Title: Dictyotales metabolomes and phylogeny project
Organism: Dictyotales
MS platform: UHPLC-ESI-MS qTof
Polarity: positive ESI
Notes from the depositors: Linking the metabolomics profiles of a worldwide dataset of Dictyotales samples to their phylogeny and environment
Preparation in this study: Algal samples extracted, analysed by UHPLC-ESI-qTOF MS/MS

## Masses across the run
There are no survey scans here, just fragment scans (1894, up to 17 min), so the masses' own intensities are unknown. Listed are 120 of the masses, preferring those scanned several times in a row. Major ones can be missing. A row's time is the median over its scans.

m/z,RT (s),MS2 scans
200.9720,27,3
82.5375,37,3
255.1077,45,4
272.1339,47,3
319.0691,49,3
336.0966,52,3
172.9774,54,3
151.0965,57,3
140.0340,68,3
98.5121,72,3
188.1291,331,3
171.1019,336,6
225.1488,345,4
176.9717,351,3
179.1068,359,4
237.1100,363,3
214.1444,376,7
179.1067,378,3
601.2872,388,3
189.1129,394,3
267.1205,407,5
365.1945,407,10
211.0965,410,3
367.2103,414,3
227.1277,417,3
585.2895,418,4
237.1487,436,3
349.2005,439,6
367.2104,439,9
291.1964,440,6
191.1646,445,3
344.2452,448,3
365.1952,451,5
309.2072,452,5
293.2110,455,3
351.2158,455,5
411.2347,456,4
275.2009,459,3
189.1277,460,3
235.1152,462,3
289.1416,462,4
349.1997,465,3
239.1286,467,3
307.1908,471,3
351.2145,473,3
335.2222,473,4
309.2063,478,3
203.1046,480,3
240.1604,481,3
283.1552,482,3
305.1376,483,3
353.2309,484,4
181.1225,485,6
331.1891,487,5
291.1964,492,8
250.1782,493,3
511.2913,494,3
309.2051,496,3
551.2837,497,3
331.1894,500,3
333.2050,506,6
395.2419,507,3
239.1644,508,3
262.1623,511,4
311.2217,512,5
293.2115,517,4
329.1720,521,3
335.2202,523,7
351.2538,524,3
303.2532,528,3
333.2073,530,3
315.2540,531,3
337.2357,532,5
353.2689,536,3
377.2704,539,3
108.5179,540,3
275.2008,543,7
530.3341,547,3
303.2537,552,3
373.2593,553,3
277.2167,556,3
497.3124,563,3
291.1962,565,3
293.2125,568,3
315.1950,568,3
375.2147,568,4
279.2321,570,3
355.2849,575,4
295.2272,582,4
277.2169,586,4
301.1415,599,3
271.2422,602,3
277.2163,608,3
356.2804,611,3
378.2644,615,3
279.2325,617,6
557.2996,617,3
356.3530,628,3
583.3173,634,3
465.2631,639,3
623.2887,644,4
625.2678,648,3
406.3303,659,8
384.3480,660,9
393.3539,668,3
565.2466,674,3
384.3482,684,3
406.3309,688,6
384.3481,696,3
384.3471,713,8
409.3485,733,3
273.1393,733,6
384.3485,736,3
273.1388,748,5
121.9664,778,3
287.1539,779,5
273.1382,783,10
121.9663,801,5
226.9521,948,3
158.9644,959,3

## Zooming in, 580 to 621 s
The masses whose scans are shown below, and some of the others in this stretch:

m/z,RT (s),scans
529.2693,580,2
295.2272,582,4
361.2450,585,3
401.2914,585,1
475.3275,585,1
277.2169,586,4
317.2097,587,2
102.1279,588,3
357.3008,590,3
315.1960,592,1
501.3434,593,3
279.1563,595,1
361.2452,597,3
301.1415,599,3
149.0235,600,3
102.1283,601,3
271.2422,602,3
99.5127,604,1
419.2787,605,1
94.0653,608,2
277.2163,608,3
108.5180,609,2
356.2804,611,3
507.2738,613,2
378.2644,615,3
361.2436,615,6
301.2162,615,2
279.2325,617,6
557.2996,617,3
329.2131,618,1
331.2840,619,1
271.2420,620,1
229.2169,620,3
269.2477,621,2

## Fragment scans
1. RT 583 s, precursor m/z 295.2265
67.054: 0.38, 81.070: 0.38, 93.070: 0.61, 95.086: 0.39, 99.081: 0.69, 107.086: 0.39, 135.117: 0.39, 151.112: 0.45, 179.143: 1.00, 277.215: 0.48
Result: Lipid FA 18:3;O (C18H30O3, [M+H]+), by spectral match.

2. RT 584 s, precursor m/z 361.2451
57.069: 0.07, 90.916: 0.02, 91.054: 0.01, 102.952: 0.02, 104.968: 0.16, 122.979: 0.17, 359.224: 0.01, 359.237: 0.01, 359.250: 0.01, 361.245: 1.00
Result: Low-mass fragments fit 91.054 C7H7+, 57.069 C4H9+. Formula: undetermined. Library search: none.

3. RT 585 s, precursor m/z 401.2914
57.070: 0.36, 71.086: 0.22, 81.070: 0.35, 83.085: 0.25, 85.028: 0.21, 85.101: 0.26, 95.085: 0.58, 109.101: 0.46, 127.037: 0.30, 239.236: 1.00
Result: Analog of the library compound (CCCCCCCCCCCCCCCC(=O)OCC(O)c1oc(O)c(O)c1O); mass difference -13.9793, +H2 -O. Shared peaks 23, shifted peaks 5. Ion C22H41O6+, neutral C22H40O6. The formula is firmer than the structure.

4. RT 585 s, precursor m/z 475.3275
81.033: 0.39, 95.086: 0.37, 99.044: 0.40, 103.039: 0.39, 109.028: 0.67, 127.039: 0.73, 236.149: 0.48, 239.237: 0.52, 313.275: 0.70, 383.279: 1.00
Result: Precursor loses C6H10O5 to 313.275. Low-mass fragments fit 127.039 C6H7O3+, 109.028 C6H5O2+, 103.039 C4H7O3+, 95.086 C7H11+, 81.033 C5H5O+. Ranked ion formulas (unconfirmed): C26H43N4O4+, score 0.29. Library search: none.

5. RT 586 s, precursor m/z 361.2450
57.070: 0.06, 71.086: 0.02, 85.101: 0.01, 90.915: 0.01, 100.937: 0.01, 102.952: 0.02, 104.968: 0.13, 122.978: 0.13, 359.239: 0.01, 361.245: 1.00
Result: Low-mass fragments fit 85.101 C6H13+, 71.086 C5H11+, 57.070 C4H9+. Formula: undetermined. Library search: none.

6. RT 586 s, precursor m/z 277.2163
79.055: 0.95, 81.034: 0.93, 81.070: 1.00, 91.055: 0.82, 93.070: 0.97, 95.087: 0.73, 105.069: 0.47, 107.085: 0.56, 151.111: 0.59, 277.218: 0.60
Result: Appears at about the same time as scan 1, and the two masses fit one molecule, C18H30O3, as [M+H]+ there and [M+H-H2O]+ here. That would make the ion C18H29O2+.

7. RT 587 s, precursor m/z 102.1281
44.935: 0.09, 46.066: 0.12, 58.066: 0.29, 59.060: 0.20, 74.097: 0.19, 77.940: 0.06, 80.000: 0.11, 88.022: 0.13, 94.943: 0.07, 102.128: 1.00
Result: Precursor loses C2H4 to 74.097, C4H8 to 46.066. Tentatively Triethylamine, CCN(CC)CC (C6H15N, [M+H]+).

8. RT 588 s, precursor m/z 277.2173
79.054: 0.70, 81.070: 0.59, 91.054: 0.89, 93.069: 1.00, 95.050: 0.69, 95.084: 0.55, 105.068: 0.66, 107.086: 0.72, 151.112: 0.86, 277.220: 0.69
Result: Comes out with scan 1, and the two masses fit one molecule, C18H30O3, as [M+H]+ there and [M+H-H2O]+ here. From this scan alone: Low-mass fragments fit 151.112 C10H15O+, 107.086 C8H11+, 91.054 C7H7+, 81.070 C6H9+, 79.054 C6H7+. Possible markers: 91.054 (benzyl or tropylium). Formula: undetermined. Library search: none.

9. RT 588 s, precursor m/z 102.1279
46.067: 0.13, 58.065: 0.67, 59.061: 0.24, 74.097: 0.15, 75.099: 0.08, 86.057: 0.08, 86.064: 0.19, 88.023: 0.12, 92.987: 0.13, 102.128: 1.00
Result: Precursor loses C2H4 to 74.097. Ion formula C6H16N+; adduct and structure open. A better scan would help confirm this.

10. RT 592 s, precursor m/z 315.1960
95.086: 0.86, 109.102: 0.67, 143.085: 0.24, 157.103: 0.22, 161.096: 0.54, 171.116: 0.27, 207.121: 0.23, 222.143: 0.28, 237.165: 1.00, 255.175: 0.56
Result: Precursor loses C2H4O2 to 255.175. Best ion formula, uncertain: C20H27O3+.

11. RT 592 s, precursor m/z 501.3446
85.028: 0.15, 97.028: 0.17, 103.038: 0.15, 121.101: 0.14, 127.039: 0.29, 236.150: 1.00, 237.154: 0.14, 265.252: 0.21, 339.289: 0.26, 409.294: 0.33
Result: Low-mass fragments fit 127.039 C6H7O3+, 121.101 C9H13+, 97.028 C5H5O2+, 85.028 C4H5O2+. Formula: undetermined. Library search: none.

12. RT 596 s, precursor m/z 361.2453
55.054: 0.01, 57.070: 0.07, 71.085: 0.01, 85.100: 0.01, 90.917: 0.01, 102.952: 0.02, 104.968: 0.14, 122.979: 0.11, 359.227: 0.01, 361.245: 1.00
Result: Low-mass fragments fit 71.085 C5H11+, 57.070 C4H9+. Formula: undetermined. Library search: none.

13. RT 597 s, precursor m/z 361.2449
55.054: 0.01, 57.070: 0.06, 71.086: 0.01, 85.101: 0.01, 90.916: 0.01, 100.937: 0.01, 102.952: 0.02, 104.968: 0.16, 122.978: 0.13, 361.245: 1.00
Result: Low-mass fragments fit 71.086 C5H11+, 57.070 C4H9+, 55.054 C4H7+. Formula: undetermined. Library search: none.

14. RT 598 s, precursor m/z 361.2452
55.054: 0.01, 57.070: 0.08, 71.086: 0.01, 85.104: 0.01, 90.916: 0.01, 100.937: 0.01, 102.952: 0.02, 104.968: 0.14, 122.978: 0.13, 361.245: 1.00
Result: Low-mass fragments fit 71.086 C5H11+, 57.070 C4H9+. Formula: undetermined. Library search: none.

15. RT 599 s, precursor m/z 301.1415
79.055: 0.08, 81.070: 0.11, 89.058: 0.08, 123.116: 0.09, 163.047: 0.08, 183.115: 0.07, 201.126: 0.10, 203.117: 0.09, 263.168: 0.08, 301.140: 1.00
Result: Best ion formula, uncertain: C16H22NaO4+.

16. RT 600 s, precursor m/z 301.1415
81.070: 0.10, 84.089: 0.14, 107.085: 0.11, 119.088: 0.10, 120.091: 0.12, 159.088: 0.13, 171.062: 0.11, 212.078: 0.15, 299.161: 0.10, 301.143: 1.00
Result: Best ion formula, uncertain: C16H22NaO4+. A better scan would help confirm this.

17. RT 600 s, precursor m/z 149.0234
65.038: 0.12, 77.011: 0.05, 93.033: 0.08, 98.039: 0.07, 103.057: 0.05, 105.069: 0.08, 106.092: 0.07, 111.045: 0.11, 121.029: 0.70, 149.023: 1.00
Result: Ion formula C8H5O3+; adduct and structure open. (p = 0.99)

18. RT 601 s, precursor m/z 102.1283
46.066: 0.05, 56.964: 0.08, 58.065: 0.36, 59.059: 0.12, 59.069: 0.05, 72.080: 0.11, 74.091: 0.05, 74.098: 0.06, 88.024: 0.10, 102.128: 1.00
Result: Precursor loses C2H4 to 74.098, C4H8 to 46.066. Low-mass fragments fit 58.065 C3H8N+. Formula: undetermined. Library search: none.

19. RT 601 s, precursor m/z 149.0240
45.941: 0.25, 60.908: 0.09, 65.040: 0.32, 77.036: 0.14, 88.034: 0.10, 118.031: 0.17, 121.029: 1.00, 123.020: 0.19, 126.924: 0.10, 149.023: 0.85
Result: Precursor loses CO to 121.029. Ion formula C8H5O3+; adduct and structure open. A better scan would help confirm this.

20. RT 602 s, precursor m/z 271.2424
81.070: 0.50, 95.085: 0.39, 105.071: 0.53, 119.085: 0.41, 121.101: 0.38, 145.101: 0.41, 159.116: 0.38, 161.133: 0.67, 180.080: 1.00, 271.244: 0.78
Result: Ion formula C20H31+; adduct and structure open.

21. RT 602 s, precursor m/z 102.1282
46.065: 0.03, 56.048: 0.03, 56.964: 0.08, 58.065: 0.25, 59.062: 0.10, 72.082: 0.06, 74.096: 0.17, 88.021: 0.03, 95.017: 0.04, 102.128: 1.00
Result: Precursor loses C2H4 to 74.096, C4H8 to 46.065. Tentatively Triethylamine, CCN(CC)CC (C6H15N, [M+H]+). (p = 0.64).
Candidates for C6H15N [M+H]+, with the chance of each:
  Triethylamine, CCN(CC)CC (0.64)
  other (0.36)

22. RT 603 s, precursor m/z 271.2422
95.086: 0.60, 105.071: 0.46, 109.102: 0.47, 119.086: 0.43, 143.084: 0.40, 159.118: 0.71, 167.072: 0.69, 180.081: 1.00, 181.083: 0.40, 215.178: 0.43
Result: Low-mass fragments fit 119.086 C9H11+, 109.102 C8H13+, 95.086 C7H11+. Formula: undetermined. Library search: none.

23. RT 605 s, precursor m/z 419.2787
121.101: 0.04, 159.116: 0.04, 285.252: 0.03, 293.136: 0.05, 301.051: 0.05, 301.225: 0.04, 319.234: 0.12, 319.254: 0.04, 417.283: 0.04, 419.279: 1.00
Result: Best ion formula, uncertain: C25H39O5+.

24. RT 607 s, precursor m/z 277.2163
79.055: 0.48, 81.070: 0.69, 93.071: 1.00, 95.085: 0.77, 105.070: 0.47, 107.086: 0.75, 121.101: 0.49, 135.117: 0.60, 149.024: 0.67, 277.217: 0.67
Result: Ion formula C18H29O2+; adduct and structure open. (p = 1.00) Likely class: Fatty Acyls.

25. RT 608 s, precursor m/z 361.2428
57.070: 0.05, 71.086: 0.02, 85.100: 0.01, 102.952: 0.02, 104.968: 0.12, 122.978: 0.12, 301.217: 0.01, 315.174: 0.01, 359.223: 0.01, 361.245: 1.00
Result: Low-mass fragments fit 71.086 C5H11+, 57.070 C4H9+. Formula: undetermined. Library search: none.

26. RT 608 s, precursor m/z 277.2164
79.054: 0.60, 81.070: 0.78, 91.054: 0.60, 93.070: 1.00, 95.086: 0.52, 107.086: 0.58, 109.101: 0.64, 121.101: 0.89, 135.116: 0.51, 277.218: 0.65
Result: Ion formula C18H29O2+; adduct and structure open. (p = 1.00)

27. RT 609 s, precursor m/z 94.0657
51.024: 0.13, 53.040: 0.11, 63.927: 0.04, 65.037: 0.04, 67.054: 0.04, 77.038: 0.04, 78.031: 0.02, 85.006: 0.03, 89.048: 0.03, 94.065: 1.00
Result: Precursor loses HCN to 67.054. Low-mass fragments fit 67.054 C5H7+, 51.024 C4H3+. Formula: undetermined. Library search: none.

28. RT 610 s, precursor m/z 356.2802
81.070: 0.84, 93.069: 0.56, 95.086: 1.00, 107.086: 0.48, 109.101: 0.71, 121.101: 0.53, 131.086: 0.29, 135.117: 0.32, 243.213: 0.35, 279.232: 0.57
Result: Likely formula C20H34O4 ([M+NH4]+, ion C20H38NO4+). (p = 0.96)

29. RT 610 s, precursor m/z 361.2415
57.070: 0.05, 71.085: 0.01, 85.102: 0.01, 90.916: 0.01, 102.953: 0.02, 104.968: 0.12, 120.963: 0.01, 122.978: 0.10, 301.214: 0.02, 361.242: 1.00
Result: Low-mass fragments fit 57.070 C4H9+. Formula: undetermined. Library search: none.

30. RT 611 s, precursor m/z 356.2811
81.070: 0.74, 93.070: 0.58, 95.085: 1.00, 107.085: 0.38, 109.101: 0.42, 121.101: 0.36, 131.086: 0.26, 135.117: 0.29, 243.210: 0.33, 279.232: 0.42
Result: Likely formula C20H34O4 ([M+NH4]+, ion C20H38NO4+). (p = 0.97)

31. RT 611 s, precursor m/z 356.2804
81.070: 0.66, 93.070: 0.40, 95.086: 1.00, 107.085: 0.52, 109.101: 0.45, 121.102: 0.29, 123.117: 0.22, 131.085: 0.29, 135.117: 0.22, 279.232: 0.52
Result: Likely formula C20H34O4 ([M+NH4]+, ion C20H38NO4+). (p = 0.96)

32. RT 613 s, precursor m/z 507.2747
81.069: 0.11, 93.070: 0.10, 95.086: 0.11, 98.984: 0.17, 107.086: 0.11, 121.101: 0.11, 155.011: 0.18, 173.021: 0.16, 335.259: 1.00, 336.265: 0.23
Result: Probably LPG 18:3, C24H43O9P, as [M+H]+. (p = 0.74)

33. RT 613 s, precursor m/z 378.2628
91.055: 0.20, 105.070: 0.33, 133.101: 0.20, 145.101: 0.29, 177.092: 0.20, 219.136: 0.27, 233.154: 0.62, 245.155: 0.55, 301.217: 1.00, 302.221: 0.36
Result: Likely formula C22H32O4 ([M+NH4]+, ion C22H36NO4+). (p = 0.96)

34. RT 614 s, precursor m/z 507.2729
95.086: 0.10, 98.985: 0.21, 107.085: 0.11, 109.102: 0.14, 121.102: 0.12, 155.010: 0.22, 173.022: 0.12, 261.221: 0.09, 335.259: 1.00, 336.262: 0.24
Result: Probably LPG 18:3, C24H43O9P, as [M+H]+. (p = 0.73)

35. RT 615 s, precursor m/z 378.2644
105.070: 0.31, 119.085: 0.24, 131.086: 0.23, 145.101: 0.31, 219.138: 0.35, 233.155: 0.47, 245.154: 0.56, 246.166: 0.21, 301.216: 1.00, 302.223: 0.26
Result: Likely formula C22H32O4 ([M+NH4]+, ion C22H36NO4+). (p = 0.95)

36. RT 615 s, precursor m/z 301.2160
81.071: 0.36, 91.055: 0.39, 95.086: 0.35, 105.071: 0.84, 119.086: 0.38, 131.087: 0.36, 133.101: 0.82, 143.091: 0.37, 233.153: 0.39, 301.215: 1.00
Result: Ion formula C20H29O2+; adduct and structure open. (p = 0.98)

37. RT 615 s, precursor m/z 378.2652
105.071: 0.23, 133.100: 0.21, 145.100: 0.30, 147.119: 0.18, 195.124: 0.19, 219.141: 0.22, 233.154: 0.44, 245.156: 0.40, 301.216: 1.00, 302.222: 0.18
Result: Formula: undetermined. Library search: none.

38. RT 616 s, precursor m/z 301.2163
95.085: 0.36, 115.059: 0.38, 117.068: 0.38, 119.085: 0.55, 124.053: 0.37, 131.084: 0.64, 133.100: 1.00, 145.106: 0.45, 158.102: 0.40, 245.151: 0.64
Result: Best ion formula, uncertain: C20H29O2+. Much of the strong signal is not assigned to this ion.

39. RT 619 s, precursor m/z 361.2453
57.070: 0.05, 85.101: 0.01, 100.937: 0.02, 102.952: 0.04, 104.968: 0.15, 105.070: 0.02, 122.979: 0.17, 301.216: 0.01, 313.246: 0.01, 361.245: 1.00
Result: Low-mass fragments fit 105.070 C8H9+, 85.101 C6H13+, 57.070 C4H9+. Formula: undetermined. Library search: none.

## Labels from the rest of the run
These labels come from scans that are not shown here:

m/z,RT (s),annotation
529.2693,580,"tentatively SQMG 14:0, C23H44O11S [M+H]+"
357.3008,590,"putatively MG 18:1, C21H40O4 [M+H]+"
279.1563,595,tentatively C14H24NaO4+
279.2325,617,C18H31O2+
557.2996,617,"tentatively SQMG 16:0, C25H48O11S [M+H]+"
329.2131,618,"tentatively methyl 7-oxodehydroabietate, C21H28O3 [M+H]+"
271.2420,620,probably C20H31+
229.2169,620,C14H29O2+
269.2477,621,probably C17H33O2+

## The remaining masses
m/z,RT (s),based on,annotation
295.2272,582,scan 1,"putatively FA 18:3;O, C18H30O3 [M+H]+"
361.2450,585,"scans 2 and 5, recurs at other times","no label (perhaps background, or a peak's tail)"
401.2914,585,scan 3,C22H41O6+
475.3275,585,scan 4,no label
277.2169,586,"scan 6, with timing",probably [M+H-H2O]+ of the molecule that gives 295.2272 (putatively FA 18:3;O)
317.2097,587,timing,probably [M+Na]+ of the molecule that gives 295.2272 (putatively FA 18:3;O)
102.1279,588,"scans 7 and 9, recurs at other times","tentatively Triethylamine, C6H15N [M+H]+, usually a lab contaminant (perhaps background, or a peak's tail)"
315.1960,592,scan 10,tentatively C20H27O3+
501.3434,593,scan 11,no label
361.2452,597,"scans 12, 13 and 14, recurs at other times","no label (perhaps background, or a peak's tail)"
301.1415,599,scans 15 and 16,tentatively C16H22NaO4+
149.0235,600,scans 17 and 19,C8H5O3+
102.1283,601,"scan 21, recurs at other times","tentatively Triethylamine, C6H15N [M+H]+, usually a lab contaminant (perhaps background, or a peak's tail)"
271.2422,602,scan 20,probably C20H31+
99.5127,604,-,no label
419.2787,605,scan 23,tentatively C25H39O5+
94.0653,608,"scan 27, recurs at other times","no label (perhaps background, or a peak's tail)"
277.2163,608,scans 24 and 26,C18H29O2+
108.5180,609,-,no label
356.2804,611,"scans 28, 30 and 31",probably C20H34O4 [M+NH4]+
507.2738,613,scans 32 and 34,"likely LPG 18:3, C24H43O9P [M+H]+"
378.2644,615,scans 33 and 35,probably C22H32O4 [M+NH4]+
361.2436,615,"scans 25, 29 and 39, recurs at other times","no label (perhaps background, or a peak's tail)"
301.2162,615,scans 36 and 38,C20H29O2+
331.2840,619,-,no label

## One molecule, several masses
- At 582 s, 3 masses probably come from one molecule, putatively FA 18:3;O (C18H30O3): 295.2272 [M+H]+, 317.2097 [M+Na]+ and 277.2169 [M+H-H2O]+.